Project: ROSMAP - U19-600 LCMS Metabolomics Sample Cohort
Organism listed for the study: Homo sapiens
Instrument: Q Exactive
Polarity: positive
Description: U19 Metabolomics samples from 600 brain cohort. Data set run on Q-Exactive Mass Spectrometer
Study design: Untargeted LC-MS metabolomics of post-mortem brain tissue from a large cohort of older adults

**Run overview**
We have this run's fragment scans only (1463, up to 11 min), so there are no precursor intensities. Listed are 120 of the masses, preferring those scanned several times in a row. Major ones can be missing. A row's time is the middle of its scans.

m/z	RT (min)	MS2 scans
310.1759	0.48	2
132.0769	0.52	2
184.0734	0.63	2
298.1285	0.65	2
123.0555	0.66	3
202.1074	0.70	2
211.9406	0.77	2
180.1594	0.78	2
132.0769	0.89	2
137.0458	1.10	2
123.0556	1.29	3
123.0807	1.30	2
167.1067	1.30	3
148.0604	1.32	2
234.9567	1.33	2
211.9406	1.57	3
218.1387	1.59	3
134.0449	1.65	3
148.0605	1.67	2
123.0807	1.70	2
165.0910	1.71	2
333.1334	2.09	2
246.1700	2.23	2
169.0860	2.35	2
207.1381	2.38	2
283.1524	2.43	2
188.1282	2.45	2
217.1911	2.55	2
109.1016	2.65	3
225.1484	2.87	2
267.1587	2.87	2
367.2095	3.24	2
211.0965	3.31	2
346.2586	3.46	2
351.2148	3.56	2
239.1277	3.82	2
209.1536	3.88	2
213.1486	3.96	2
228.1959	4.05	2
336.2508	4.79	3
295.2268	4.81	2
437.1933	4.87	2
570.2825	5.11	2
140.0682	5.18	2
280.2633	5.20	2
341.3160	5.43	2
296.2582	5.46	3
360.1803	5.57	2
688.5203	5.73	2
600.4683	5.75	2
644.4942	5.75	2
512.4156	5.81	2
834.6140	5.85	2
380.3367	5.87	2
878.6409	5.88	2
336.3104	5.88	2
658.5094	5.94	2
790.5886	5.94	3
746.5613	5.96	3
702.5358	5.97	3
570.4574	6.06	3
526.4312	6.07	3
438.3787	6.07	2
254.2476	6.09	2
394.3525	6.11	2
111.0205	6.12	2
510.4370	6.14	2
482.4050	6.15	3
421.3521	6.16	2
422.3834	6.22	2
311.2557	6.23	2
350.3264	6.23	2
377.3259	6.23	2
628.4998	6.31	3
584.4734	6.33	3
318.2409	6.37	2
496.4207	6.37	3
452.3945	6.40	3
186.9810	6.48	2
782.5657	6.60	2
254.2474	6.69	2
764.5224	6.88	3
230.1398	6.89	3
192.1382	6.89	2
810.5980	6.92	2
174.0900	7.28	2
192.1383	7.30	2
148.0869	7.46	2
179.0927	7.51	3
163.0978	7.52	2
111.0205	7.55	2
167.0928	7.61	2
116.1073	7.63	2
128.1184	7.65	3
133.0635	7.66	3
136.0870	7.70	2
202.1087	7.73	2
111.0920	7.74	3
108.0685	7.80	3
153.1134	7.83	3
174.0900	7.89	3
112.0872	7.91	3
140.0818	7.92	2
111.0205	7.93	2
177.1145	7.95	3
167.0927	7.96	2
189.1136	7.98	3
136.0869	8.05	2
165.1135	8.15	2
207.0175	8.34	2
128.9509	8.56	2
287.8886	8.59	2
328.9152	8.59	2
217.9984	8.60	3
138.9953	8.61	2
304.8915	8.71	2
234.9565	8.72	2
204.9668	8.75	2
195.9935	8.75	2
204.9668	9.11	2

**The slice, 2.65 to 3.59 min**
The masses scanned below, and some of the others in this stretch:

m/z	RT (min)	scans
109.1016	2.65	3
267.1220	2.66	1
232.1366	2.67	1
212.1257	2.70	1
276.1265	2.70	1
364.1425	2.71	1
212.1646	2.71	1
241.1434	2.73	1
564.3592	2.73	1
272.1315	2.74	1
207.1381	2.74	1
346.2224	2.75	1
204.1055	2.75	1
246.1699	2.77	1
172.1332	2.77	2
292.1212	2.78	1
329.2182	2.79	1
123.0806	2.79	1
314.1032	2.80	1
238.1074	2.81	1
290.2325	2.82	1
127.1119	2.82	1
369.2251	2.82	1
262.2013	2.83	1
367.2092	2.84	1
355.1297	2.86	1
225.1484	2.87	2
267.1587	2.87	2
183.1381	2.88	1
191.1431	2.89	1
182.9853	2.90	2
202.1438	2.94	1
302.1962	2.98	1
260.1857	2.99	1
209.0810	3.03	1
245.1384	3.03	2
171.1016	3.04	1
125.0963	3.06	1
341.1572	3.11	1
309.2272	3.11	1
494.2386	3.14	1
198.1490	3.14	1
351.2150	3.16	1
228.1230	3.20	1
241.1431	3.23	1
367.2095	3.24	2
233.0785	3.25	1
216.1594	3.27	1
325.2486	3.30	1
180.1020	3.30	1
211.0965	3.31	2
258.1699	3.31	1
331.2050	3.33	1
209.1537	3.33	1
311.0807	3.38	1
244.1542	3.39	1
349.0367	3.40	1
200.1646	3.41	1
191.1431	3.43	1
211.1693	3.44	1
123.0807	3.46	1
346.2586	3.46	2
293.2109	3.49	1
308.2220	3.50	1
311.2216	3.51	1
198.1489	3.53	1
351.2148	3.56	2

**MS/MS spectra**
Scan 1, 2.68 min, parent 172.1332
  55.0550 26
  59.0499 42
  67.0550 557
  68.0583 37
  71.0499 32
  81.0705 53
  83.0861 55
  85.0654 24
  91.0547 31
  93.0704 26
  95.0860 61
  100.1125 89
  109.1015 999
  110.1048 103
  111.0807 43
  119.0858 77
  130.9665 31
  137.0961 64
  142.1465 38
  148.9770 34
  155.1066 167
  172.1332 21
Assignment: Ion C9H18NO2+, likely [M+NH4]+ of C9H14O2; structure open. Confidence 0.95.
Annotated peaks:
  59.0499 = C3H7O+
  67.0550 = C5H7+
  81.0705 = C6H9+
  83.0861 = C6H11+
  95.0860 = C7H11+
  109.1015 = C8H13+
  111.0807 = C7H11O+
  119.0858 = C9H11+
  137.0961 = C9H13O+
  155.1066 = C9H15O2+
  172.1332 = precursor

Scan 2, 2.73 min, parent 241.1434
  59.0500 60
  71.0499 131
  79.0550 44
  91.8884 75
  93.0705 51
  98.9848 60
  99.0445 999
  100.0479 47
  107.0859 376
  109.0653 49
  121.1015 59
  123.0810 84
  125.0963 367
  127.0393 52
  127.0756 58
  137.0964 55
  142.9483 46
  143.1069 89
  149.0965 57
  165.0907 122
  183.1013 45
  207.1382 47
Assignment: Ion C13H21O4+, likely [M+H]+ of C13H20O4; structure open. Confidence 0.84.
Candidates for C13H20O4 [M+H]+, with the chance of each:
  6,6-dimethylundecane-2,5,7,10-tetrone, CC(=O)CCC(=O)C(C)(C)C(=O)CCC(C)=O (in silico) (13%)
  tridecane-2,5,9,12-tetrone, CC(=O)CCC(=O)CCCC(=O)CCC(C)=O (8%)
  CC12CCC3(OO1)C(C)(C)CCC(=O)C3(C)O2 (3%)
  something else (76%)
Annotated peaks:
  59.0500 = C3H7O+
  71.0499 = C4H7O+
  79.0550 = C6H7+
  93.0705 = C7H9+
  99.0445 = C5H7O2+
  107.0859 = C8H11+
  109.0653 = C7H9O+
  121.1015 = C9H13+
  123.0810 = C8H11O+
  125.0963 = C8H13O+
  127.0393 = C6H7O3+
  127.0756 = C7H11O2+
  137.0964 = C9H13O+
  143.1069 = C8H15O2+
  149.0965 = C10H13O+
  165.0907 = C10H13O2+
  183.1013 = C10H15O3+

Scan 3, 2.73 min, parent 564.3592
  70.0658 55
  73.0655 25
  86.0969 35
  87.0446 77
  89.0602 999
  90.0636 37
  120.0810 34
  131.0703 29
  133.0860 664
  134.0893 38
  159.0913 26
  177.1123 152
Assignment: The ion is C24H54NO13+. Confidence 1.00. Likely class: Organooxygen compounds.
Annotated peaks:
  87.0446 = C4H7O2+
  89.0602 = C4H9O2+
  133.0860 = C6H13O3+
  177.1123 = C8H17O4+

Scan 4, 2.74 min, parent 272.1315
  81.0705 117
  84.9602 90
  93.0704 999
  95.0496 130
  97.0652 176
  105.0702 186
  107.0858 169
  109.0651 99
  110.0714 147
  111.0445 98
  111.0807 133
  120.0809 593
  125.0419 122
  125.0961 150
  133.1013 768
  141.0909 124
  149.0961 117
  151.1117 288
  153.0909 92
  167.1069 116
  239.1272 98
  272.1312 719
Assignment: Ion formula probably C13H22NO3S+. Confidence 0.53.
Annotated peaks:
  81.0705 = C6H9+
  93.0704 = C7H9+
  95.0496 = C6H7O+
  97.0652 = C6H9O+
  105.0702 = C8H9+
  107.0858 = C8H11+
  109.0651 = C7H9O+
  111.0445 = C6H7O2+
  111.0807 = C7H11O+
  120.0809 = C8H10N+
  125.0419 = C7H9S+
  125.0961 = C8H13O+
  133.1013 = C10H13+
  141.0909 = C8H13O2+
  149.0961 = C10H13O+
  151.1117 = C10H15O+
  153.0909 = C9H13O2+
  167.1069 = C10H15O2+
  272.1312 = precursor

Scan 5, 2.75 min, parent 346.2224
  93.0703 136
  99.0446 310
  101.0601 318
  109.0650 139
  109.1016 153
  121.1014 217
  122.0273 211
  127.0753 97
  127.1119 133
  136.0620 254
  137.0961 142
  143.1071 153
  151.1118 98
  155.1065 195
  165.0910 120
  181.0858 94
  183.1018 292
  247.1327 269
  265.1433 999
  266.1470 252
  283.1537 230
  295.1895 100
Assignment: Ion formula probably C17H32NO6+. Confidence 0.66.
Candidates for C17H28O6 [M+NH4]+, with the chance of each:
  CCOC1OC2OC3(C)CCC4C(C)C(O)CC(C1C)C24OO3 (15%)
  CCOC1OC2OC3(C)CC(O)C4C(C)CCC(C1C)C24OO3 (9%)
  CCOC1OC2OC3(C)CCC4C(CO)CCC(C1C)C24OO3 (9%)
  something else (67%)
Annotated peaks:
  93.0703 = C7H9+
  99.0446 = C5H7O2+
  101.0601 = C5H9O2+
  109.0650 = C7H9O+
  109.1016 = C8H13+
  121.1014 = C9H13+
  127.0753 = C7H11O2+
  127.1119 = C8H15O+
  137.0961 = C9H13O+
  143.1071 = C8H15O2+
  151.1118 = C10H15O+
  155.1065 = C9H15O2+
  165.0910 = C10H13O2+
  181.0858 = C10H13O3+
  183.1018 = C10H15O3+
  247.1327 = C15H19O3+
  265.1433 = C15H21O4+
  283.1537 = C15H23O5+

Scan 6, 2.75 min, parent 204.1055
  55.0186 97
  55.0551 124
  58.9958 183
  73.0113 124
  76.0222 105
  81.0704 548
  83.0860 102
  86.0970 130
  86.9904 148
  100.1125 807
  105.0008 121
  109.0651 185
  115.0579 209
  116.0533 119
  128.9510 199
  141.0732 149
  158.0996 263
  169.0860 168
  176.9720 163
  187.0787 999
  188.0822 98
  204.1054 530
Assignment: Ion C9H18NO2S+, likely [M+H]+ of C9H17NO2S; structure open. Confidence 0.95. Likely class: Carboxylic acids and derivatives.
Candidates for C9H17NO2S [M+H]+, with the chance of each:
  2-pentyl-1,3-thiazolidine-4-carboxylic acid, CCCCCC1NC(C(=O)O)CS1 (27%)
  2-pentan-2-yl-1,3-thiazolidine-4-carboxylic acid, CCCC(C)C1NC(C(=O)O)CS1 (12%)
  CC(C)CCC1NC(C(=O)O)CS1 (in silico) (4%)
  CCC(C)CC1NC(C(=O)O)CS1 (in silico) (3%)
  something else (54%)
Annotated peaks:
  55.0186 = C3H3O+
  55.0551 = C4H7+
  58.9958 = C2H3S+
  73.0113 = C3H5S+
  76.0222 = C2H6NS+
  81.0704 = C6H9+
  83.0860 = C6H11+
  86.0970 = C5H12N+
  86.9904 = C3H3OS+
  100.1125 = C6H14N+
  105.0008 = C3H5O2S+
  109.0651 = C7H9O+
  115.0579 = C6H11S+
  116.0533 = C5H10NS+
  141.0732 = C8H13S+
  158.0996 = C8H16NS+
  187.0787 = C9H15O2S+
  204.1054 = precursor

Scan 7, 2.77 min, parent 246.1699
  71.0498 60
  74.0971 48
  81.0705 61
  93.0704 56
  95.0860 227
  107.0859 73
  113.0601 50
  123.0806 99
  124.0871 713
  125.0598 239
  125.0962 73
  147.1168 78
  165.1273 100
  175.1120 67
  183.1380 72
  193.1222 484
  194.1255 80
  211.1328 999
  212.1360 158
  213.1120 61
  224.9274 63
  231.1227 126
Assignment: Ion C12H24NO4+, likely [M+NH4]+ of C12H20O4; structure open. Confidence 0.99.
Annotated peaks:
  71.0498 = C4H7O+
  81.0705 = C6H9+
  93.0704 = C7H9+
  95.0860 = C7H11+
  107.0859 = C8H11+
  113.0601 = C6H9O2+
  123.0806 = C8H11O+
  125.0598 = C7H9O2+
  125.0962 = C8H13O+
  147.1168 = C11H15+
  165.1273 = C11H17O+
  175.1120 = C12H15O+
  183.1380 = C11H19O2+
  193.1222 = C12H17O2+
  211.1328 = C12H19O3+

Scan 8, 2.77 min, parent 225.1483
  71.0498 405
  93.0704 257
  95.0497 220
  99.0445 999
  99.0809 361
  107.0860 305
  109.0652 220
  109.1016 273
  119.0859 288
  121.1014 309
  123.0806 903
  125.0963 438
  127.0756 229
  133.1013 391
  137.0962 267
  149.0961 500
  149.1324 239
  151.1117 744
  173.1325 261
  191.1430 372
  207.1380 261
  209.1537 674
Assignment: The ion is C13H21O3+. Confidence 1.00.
Annotated peaks:
  71.0498 = C4H7O+
  93.0704 = C7H9+
  95.0497 = C6H7O+
  99.0445 = C5H7O2+
  99.0809 = C6H11O+
  107.0860 = C8H11+
  109.0652 = C7H9O+
  109.1016 = C8H13+
  119.0859 = C9H11+
  121.1014 = C9H13+
  123.0806 = C8H11O+
  125.0963 = C8H13O+
  127.0756 = C7H11O2+
  133.1013 = C10H13+
  137.0962 = C9H13O+
  149.0961 = C10H13O+
  149.1324 = C11H17+
  151.1117 = C10H15O+
  207.1380 = C13H19O2+

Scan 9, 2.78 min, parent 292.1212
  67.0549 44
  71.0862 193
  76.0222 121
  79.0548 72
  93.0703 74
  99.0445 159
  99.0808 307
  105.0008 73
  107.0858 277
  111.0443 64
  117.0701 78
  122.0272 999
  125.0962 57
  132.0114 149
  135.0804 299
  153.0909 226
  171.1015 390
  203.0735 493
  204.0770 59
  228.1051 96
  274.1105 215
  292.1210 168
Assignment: Ion C12H22NO5S+, likely [M+H]+ of C12H21NO5S; structure open. Confidence 0.99. Likely class: Carboxylic acids and derivatives.
Annotated peaks:
  67.0549 = C5H7+
  71.0862 = C5H11+
  76.0222 = C2H6NS+
  79.0548 = C6H7+
  93.0703 = C7H9+
  99.0445 = C5H7O2+
  99.0808 = C6H11O+
  105.0008 = C3H5O2S+
  107.0858 = C8H11+
  111.0443 = C6H7O2+
  117.0701 = C9H9+
  122.0272 = C3H8NO2S+
  125.0962 = C8H13O+
  132.0114 = C4H6NO2S+
  135.0804 = C9H11O+
  153.0909 = C9H13O2+
  171.1015 = C9H15O3+
  203.0735 = C9H15O3S+
  228.1051 = C11H18NO2S+
  274.1105 = C12H20NO4S+
  292.1210 = precursor

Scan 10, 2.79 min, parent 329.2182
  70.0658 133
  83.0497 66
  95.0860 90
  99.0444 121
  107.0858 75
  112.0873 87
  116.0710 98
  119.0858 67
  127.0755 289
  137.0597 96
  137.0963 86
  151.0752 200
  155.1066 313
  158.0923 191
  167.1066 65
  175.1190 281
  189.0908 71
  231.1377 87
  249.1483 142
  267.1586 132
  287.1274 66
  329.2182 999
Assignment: Ion C15H29N4O4+, likely [M+H]+ of C15H28N4O4; structure open. Confidence 0.92. Likely class: Carboxylic acids and derivatives.
Annotated peaks:
  70.0658 = C4H8N+
  83.0497 = C5H7O+
  95.0860 = C7H11+
  99.0444 = C5H7O2+
  107.0858 = C8H11+
  112.0873 = C5H10N3+
  116.0710 = C5H10NO2+
  119.0858 = C9H11+
  127.0755 = C7H11O2+
  137.0597 = C8H9O2+
  137.0963 = C9H13O+
  151.0752 = C9H11O2+
  155.1066 = C9H15O2+
  158.0923 = C6H12N3O2+
  167.1066 = C10H15O2+
  175.1190 = C6H15N4O2+
  189.0908 = C12H13O2+
  231.1377 = C13H17N3O+•
  329.2182 = precursor

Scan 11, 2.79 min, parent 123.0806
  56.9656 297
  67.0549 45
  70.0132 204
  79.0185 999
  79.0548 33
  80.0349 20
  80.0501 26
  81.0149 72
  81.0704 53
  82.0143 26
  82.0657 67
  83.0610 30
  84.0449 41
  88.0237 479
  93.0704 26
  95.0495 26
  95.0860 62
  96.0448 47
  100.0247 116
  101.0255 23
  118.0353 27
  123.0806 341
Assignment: Ion C8H11O+, likely [M+H]+ of C8H10O; structure open.

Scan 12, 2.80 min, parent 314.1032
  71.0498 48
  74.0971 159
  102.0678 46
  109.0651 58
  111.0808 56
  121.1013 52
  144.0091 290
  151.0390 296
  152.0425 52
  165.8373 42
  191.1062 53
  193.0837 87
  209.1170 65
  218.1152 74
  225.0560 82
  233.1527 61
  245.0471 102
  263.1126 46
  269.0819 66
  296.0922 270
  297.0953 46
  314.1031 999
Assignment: Appears at about the same time as scan 9, and the two masses fit one molecule, C12H21NO5S, as [M+H]+ there and [M+Na]+ here. So this ion is probably C12H21NNaO5S+.
Annotated peaks:
  71.0498 = C4H7O+
  74.0971 = C4H12N+
  109.0651 = C7H9O+
  111.0808 = C7H11O+
  121.1013 = C9H13+
  151.0390 = C8H7O3+
  193.0837 = C9H14NaO3+
  209.1170 = C12H17O3+
  218.1152 = C11H17NNaO2+
  225.0560 = C9H14NaO3S+
  269.0819 = C11H18NaO4S+
  314.1031 = precursor

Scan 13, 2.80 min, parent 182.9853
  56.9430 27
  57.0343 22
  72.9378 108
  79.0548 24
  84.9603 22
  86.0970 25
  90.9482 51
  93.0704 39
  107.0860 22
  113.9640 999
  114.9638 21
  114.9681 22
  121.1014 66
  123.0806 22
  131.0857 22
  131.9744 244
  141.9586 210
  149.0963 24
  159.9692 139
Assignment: Reads as inorganic or metal-containing ion. Confidence 0.80.

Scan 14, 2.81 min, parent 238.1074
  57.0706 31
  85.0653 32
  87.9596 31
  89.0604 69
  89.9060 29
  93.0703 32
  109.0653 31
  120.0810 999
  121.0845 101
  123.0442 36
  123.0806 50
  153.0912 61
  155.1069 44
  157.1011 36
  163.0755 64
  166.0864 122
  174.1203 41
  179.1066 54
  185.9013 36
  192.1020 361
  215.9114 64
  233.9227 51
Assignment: [M+H]+ of C12H15NO4; best candidate, uncertain: N-lactoyl-phenylalanine, CC(O)C(=O)NC(Cc1ccccc1)C(=O)O. Confidence 0.55. Likely class: Carboxylic acids and derivatives.
Candidates for C12H15NO4 [M+H]+, with the chance of each:
  N-lactoyl-phenylalanine, CC(O)C(=O)NC(Cc1ccccc1)C(=O)O (55%)
  3-hydroxypropionyl phenylalanine, O=C(CCO)NC(Cc1ccccc1)C(=O)O (7%)
  something else (38%)
Annotated peaks:
  89.0604 = C4H9O2+
  120.0810 = C8H10N+
  123.0806 = C8H11O+
  153.0912 = C9H13O2+
  155.1069 = C9H15O2+
  163.0755 = C10H11O2+
  166.0864 = C9H12NO2+
  179.1066 = C11H15O2+
  192.1020 = C11H14NO2+

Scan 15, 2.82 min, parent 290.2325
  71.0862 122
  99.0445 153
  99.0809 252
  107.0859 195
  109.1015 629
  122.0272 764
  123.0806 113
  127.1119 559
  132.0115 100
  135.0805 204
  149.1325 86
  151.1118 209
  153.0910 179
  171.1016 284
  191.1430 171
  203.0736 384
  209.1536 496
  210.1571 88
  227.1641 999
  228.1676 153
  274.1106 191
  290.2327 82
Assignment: Ion C15H32NO4+, likely [M+NH4]+ of C15H28O4; structure open. Confidence 0.83.
Annotated peaks:
  71.0862 = C5H11+
  99.0445 = C5H7O2+
  99.0809 = C6H11O+
  107.0859 = C8H11+
  109.1015 = C8H13+
  123.0806 = C8H11O+
  127.1119 = C8H15O+
  135.0805 = C9H11O+
  149.1325 = C11H17+
  151.1118 = C10H15O+
  153.0910 = C9H13O2+
  191.1430 = C13H19O+
  209.1536 = C13H21O2+
  227.1641 = C13H23O3+
  290.2327 = precursor

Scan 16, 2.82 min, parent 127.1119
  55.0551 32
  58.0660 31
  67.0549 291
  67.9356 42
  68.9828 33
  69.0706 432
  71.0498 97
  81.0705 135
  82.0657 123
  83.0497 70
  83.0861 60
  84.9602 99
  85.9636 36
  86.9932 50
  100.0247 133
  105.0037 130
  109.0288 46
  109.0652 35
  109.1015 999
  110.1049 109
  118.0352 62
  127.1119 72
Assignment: The ion is C8H15O+. Confidence 1.00.
Candidates for C8H14O [M+H]+, with the chance of each:
  sulcatone, CC(=O)CCC=C(C)C (32%)
  5-Octen-2-one, CCC=CCCC(C)=O (5%)
  5-Methyl-5-hepten-2-one, CC=C(C)CCC(C)=O (5%)
  something else (58%)
Annotated peaks:
  67.0549 = C5H7+
  69.0706 = C5H9+
  71.0498 = C4H7O+
  81.0705 = C6H9+
  83.0497 = C5H7O+
  83.0861 = C6H11+
  109.1015 = C8H13+
  127.1119 = precursor

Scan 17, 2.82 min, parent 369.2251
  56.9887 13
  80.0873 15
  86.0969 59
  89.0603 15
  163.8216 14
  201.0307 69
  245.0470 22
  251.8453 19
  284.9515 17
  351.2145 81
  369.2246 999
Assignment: Precursor loses H2O to 351.2145. Small ions: 89.0603 C4H9O2+, 86.0969 C5H12N+. Often a marker: 89.0603 (polyethylene glycol unit), 86.0969 (leucine or isoleucine immonium); isomers are possible. Formula: undetermined. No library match.

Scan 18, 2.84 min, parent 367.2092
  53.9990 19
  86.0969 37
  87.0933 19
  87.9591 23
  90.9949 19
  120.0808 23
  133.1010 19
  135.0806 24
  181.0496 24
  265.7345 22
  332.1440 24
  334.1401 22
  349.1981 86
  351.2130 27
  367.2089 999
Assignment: Precursor loses H2O to 349.1981. Small ions: 135.0806 C9H11O+, 133.1010 C10H13+, 120.0808 C8H10N+, 86.0969 C5H12N+. Often a marker: 120.0808 (phenylalanine immonium), 86.0969 (leucine or isoleucine immonium); isomers are possible. Formula: undetermined. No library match.

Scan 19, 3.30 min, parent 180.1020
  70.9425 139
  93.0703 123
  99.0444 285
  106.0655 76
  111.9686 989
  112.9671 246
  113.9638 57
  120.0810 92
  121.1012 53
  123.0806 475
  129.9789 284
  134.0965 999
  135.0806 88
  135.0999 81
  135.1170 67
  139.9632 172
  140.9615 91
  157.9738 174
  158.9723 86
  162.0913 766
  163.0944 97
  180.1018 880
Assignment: Ion C10H14NO2+, likely [M+H]+ of C10H13NO2; structure open. Confidence 0.93.
Annotated peaks:
  93.0703 = C7H9+
  99.0444 = C5H7O2+
  106.0655 = C7H8N+
  120.0810 = C8H10N+
  121.1012 = C9H13+
  123.0806 = C8H11O+
  134.0965 = C9H12N+
  135.0806 = C9H11O+
  162.0913 = C10H12NO+
  180.1018 = precursor

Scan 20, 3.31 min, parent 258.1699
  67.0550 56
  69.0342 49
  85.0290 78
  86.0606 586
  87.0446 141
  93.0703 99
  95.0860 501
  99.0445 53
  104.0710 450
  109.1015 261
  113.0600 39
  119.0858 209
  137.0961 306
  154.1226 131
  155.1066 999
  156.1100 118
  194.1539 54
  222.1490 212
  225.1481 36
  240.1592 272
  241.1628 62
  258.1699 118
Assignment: Ion C13H24NO4+, likely [M+H]+ of C13H23NO4; structure open. Confidence 0.89.
Annotated peaks:
  67.0550 = C5H7+
  69.0342 = C4H5O+
  85.0290 = C4H5O2+
  86.0606 = C4H8NO+
  87.0446 = C4H7O2+
  93.0703 = C7H9+
  95.0860 = C7H11+
  99.0445 = C5H7O2+
  104.0710 = C4H10NO2+
  109.1015 = C8H13+
  119.0858 = C9H11+
  137.0961 = C9H13O+
  154.1226 = C9H16NO+
  155.1066 = C9H15O2+
  194.1539 = C12H20NO+
  222.1490 = C13H20NO2+
  240.1592 = C13H22NO3+
  258.1699 = precursor

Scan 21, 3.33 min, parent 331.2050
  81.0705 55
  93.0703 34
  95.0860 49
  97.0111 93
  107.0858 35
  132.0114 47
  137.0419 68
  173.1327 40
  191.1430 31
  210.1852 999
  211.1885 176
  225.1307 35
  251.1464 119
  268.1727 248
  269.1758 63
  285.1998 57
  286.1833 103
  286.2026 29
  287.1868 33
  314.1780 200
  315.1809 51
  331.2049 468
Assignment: The ion is C16H31N2O3S+. Confidence 0.96. Likely class: Carboxylic acids and derivatives.
Annotated peaks:
  81.0705 = C6H9+
  95.0860 = C7H11+
  97.0111 = C5H5S+
  132.0114 = C4H6NO2S+
  137.0419 = C8H9S+
  210.1852 = C13H24NO+
  251.1464 = C15H23OS+
  268.1727 = C15H26NOS+
  285.1998 = C15H29N2OS+
  286.1833 = C15H28NO2S+
  314.1780 = C16H28NO3S+
  331.2049 = precursor

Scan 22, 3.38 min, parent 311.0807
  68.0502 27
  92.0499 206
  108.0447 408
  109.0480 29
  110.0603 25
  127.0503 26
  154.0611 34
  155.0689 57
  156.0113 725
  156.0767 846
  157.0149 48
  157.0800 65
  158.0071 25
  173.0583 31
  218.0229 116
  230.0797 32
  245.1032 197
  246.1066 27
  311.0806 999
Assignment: [M+H]+, C12H14N4O4S, COc1cc(NS(=O)(=O)c2ccc(N)cc2)nc(OC)n1, Sulfadimethoxine [level 2] Alternative with the same formula: Sulfadoxine (COc1ncnc(NS(=O)(=O)c2ccc(N)cc2)c1OC). Compound class: Benzene and substituted derivatives.
Annotated peaks:
  92.0499 = C6H6N+
  108.0447 = C6H6NO+
  110.0603 = C6H8NO+
  127.0503 = C5H7N2O2+
  154.0611 = C6H8N3O2+
  156.0113 = C6H6NO2S+
  156.0767 = C6H10N3O2+
  218.0229 = C6H8N3O4S+
  245.1032 = C12H13N4O2+
  311.0806 = precursor

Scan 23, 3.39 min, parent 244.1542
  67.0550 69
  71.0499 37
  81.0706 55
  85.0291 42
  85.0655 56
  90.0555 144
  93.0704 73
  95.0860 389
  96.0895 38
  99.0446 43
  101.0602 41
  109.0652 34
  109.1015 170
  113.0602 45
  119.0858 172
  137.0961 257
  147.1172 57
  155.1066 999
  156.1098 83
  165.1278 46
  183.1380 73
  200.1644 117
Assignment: The ion is C12H22NO4+. Confidence 1.00.
Annotated peaks:
  67.0550 = C5H7+
  81.0706 = C6H9+
  85.0291 = C4H5O2+
  85.0655 = C5H9O+
  90.0555 = C3H8NO2+
  93.0704 = C7H9+
  95.0860 = C7H11+
  99.0446 = C5H7O2+
  101.0602 = C5H9O2+
  109.1015 = C8H13+
  113.0602 = C6H9O2+
  119.0858 = C9H11+
  137.0961 = C9H13O+
  147.1172 = C11H15+
  155.1066 = C9H15O2+
  165.1278 = C11H17O+
  183.1380 = C11H19O2+
  200.1644 = C11H22NO2+

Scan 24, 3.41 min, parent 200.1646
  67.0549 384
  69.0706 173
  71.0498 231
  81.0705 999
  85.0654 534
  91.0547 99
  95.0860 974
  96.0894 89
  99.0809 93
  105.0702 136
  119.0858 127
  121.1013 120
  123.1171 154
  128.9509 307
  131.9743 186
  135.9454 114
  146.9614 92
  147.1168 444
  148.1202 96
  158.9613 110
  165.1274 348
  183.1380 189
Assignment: The ion is C11H22NO2+. Confidence 0.96.
Annotated peaks:
  67.0549 = C5H7+
  69.0706 = C5H9+
  71.0498 = C4H7O+
  81.0705 = C6H9+
  85.0654 = C5H9O+
  91.0547 = C7H7+
  95.0860 = C7H11+
  99.0809 = C6H11O+
  105.0702 = C8H9+
  119.0858 = C9H11+
  121.1013 = C9H13+
  123.1171 = C9H15+
  147.1168 = C11H15+
  165.1274 = C11H17O+
  183.1380 = C11H19O2+

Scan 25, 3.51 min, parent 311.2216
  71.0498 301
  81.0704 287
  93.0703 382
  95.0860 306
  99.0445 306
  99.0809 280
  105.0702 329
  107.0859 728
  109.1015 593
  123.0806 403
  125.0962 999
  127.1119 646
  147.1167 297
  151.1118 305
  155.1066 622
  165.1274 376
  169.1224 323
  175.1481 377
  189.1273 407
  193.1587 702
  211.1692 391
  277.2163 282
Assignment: The ion is C18H31O4+. Confidence 1.00.
Annotated peaks:
  71.0498 = C4H7O+
  81.0704 = C6H9+
  93.0703 = C7H9+
  95.0860 = C7H11+
  99.0445 = C5H7O2+
  99.0809 = C6H11O+
  105.0702 = C8H9+
  107.0859 = C8H11+
  109.1015 = C8H13+
  123.0806 = C8H11O+
  125.0962 = C8H13O+
  127.1119 = C8H15O+
  147.1167 = C11H15+
  151.1118 = C10H15O+
  155.1066 = C9H15O2+
  165.1274 = C11H17O+
  169.1224 = C10H17O2+
  175.1481 = C13H19+
  193.1587 = C13H21O+
  211.1692 = C13H23O2+

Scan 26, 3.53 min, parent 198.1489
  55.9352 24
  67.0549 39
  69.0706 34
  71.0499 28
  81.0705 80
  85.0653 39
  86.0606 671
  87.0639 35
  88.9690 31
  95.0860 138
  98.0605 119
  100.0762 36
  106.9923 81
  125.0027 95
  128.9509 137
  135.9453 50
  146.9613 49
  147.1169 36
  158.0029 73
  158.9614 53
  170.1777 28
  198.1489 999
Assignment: The ion is C11H20NO2+. Confidence 0.99.
Annotated peaks:
  67.0549 = C5H7+
  69.0706 = C5H9+
  71.0499 = C4H7O+
  81.0705 = C6H9+
  85.0653 = C5H9O+
  86.0606 = C4H8NO+
  95.0860 = C7H11+
  98.0605 = C5H8NO+
  100.0762 = C5H10NO+
  198.1489 = precursor

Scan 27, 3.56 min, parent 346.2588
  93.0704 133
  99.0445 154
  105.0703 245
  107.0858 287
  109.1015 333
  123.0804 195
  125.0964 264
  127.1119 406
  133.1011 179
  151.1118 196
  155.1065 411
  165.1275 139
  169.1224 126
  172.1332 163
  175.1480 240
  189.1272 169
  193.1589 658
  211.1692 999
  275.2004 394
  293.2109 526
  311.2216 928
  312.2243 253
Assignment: Ion C18H36NO5+, likely [M+NH4]+ of C18H32O5; structure open. Confidence 0.91.
Annotated peaks:
  93.0704 = C7H9+
  99.0445 = C5H7O2+
  105.0703 = C8H9+
  107.0858 = C8H11+
  109.1015 = C8H13+
  123.0804 = C8H11O+
  125.0964 = C8H13O+
  127.1119 = C8H15O+
  133.1011 = C10H13+
  151.1118 = C10H15O+
  155.1065 = C9H15O2+
  165.1275 = C11H17O+
  169.1224 = C10H17O2+
  172.1332 = C9H18NO2+
  175.1480 = C13H19+
  189.1272 = C13H17O+
  211.1692 = C13H23O2+
  275.2004 = C18H27O2+
  293.2109 = C18H29O3+
  311.2216 = C18H31O4+

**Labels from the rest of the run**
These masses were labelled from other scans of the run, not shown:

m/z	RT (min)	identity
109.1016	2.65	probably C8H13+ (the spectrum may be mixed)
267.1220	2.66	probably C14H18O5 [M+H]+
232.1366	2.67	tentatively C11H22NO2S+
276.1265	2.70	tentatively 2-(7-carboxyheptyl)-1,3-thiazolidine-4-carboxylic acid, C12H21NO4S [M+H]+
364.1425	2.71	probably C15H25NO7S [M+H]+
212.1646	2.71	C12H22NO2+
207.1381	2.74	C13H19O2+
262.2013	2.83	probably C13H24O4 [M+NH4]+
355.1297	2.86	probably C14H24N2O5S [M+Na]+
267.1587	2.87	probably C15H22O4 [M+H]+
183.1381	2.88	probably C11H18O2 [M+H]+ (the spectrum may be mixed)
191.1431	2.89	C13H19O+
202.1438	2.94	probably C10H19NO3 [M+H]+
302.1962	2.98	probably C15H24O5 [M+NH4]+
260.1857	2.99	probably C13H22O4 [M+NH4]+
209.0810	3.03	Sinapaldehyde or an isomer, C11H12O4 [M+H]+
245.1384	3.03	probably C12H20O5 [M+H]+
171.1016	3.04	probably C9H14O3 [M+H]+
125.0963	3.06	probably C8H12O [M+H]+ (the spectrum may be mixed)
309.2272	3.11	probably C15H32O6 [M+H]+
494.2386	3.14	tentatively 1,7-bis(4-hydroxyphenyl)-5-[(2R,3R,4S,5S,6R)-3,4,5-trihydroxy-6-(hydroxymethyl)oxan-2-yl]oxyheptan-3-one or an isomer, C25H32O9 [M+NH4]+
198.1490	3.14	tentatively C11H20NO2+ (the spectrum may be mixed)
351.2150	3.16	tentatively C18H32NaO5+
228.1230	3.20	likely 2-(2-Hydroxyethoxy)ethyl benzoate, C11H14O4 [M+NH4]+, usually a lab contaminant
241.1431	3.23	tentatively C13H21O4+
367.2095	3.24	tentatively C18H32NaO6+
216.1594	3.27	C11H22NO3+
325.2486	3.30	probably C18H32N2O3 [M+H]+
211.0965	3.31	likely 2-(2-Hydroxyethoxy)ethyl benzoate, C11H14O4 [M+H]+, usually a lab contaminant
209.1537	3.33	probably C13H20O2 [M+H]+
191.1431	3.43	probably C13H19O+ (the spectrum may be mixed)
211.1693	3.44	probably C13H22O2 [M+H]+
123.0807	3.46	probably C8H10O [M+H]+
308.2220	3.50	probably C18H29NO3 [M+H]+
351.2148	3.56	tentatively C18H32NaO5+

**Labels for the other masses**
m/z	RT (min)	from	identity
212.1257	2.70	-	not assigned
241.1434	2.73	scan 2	probably C13H20O4 [M+H]+
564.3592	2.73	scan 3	C24H54NO13+
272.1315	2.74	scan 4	tentatively C13H22NO3S+
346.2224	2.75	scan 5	tentatively C17H32NO6+
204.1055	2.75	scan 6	probably C9H17NO2S [M+H]+
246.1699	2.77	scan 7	probably C12H20O4 [M+NH4]+
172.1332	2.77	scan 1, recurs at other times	probably C9H14O2 [M+NH4]+ (perhaps background, or a peak's tail)
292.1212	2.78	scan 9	probably C12H21NO5S [M+H]+
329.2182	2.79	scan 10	probably C15H28N4O4 [M+H]+
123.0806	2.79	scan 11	probably C8H10O [M+H]+
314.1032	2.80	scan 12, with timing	probably [M+Na]+ of the molecule that gives 292.1212 (C12H21NO5S)
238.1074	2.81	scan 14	tentatively N-lactoyl-phenylalanine, C12H15NO4 [M+H]+
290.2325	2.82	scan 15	probably C15H28O4 [M+NH4]+
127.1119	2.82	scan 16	C8H15O+
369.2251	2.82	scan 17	not assigned
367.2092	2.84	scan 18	not assigned
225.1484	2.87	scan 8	C13H21O3+
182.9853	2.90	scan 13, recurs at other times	probably an inorganic or metal-containing ion (perhaps background, or a peak's tail)
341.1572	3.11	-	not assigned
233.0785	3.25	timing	probably [M+Na]+ of the molecule that gives 211.0965 (likely 2-(2-Hydroxyethoxy)ethyl benzoate), usually a lab contaminant
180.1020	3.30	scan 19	probably C10H13NO2 [M+H]+
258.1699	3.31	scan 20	probably C13H23NO4 [M+H]+
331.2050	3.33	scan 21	C16H31N2O3S+
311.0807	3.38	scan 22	putatively Sulfadimethoxine or an isomer, C12H14N4O4S [M+H]+, often an added standard
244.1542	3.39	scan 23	C12H22NO4+
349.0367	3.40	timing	probably [M+K]+ of the molecule that gives 311.0807 (putatively Sulfadimethoxine or an isomer), often an added standard
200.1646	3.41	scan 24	C11H22NO2+
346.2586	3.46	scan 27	probably C18H32O5 [M+NH4]+
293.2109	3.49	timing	probably [M+H-2H2O]+ of the molecule that gives 346.2586 (C18H32O5)
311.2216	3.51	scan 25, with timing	probably [M+H-H2O]+ of the molecule that gives 346.2586 (C18H32O5)
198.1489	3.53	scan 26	C11H20NO2+

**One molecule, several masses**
- At 2.78 min, 2 masses probably come from one molecule, C12H21NO5S: 292.1212 [M+H]+ and 314.1032 [M+Na]+.
- At 3.31 min, 2 masses probably come from one molecule, likely 2-(2-Hydroxyethoxy)ethyl benzoate (C11H14O4), usually a lab contaminant: 211.0965 [M+H]+ and 233.0785 [M+Na]+.
- At 3.38 min, 2 masses probably come from one molecule, putatively Sulfadimethoxine or an isomer (C12H14N4O4S), often an added standard: 311.0807 [M+H]+ and 349.0367 [M+K]+.
- At 3.46 min, 3 masses probably come from one molecule, C18H32O5: 346.2586 [M+NH4]+, 311.2216 [M+H-H2O]+ and 293.2109 [M+H-2H2O]+.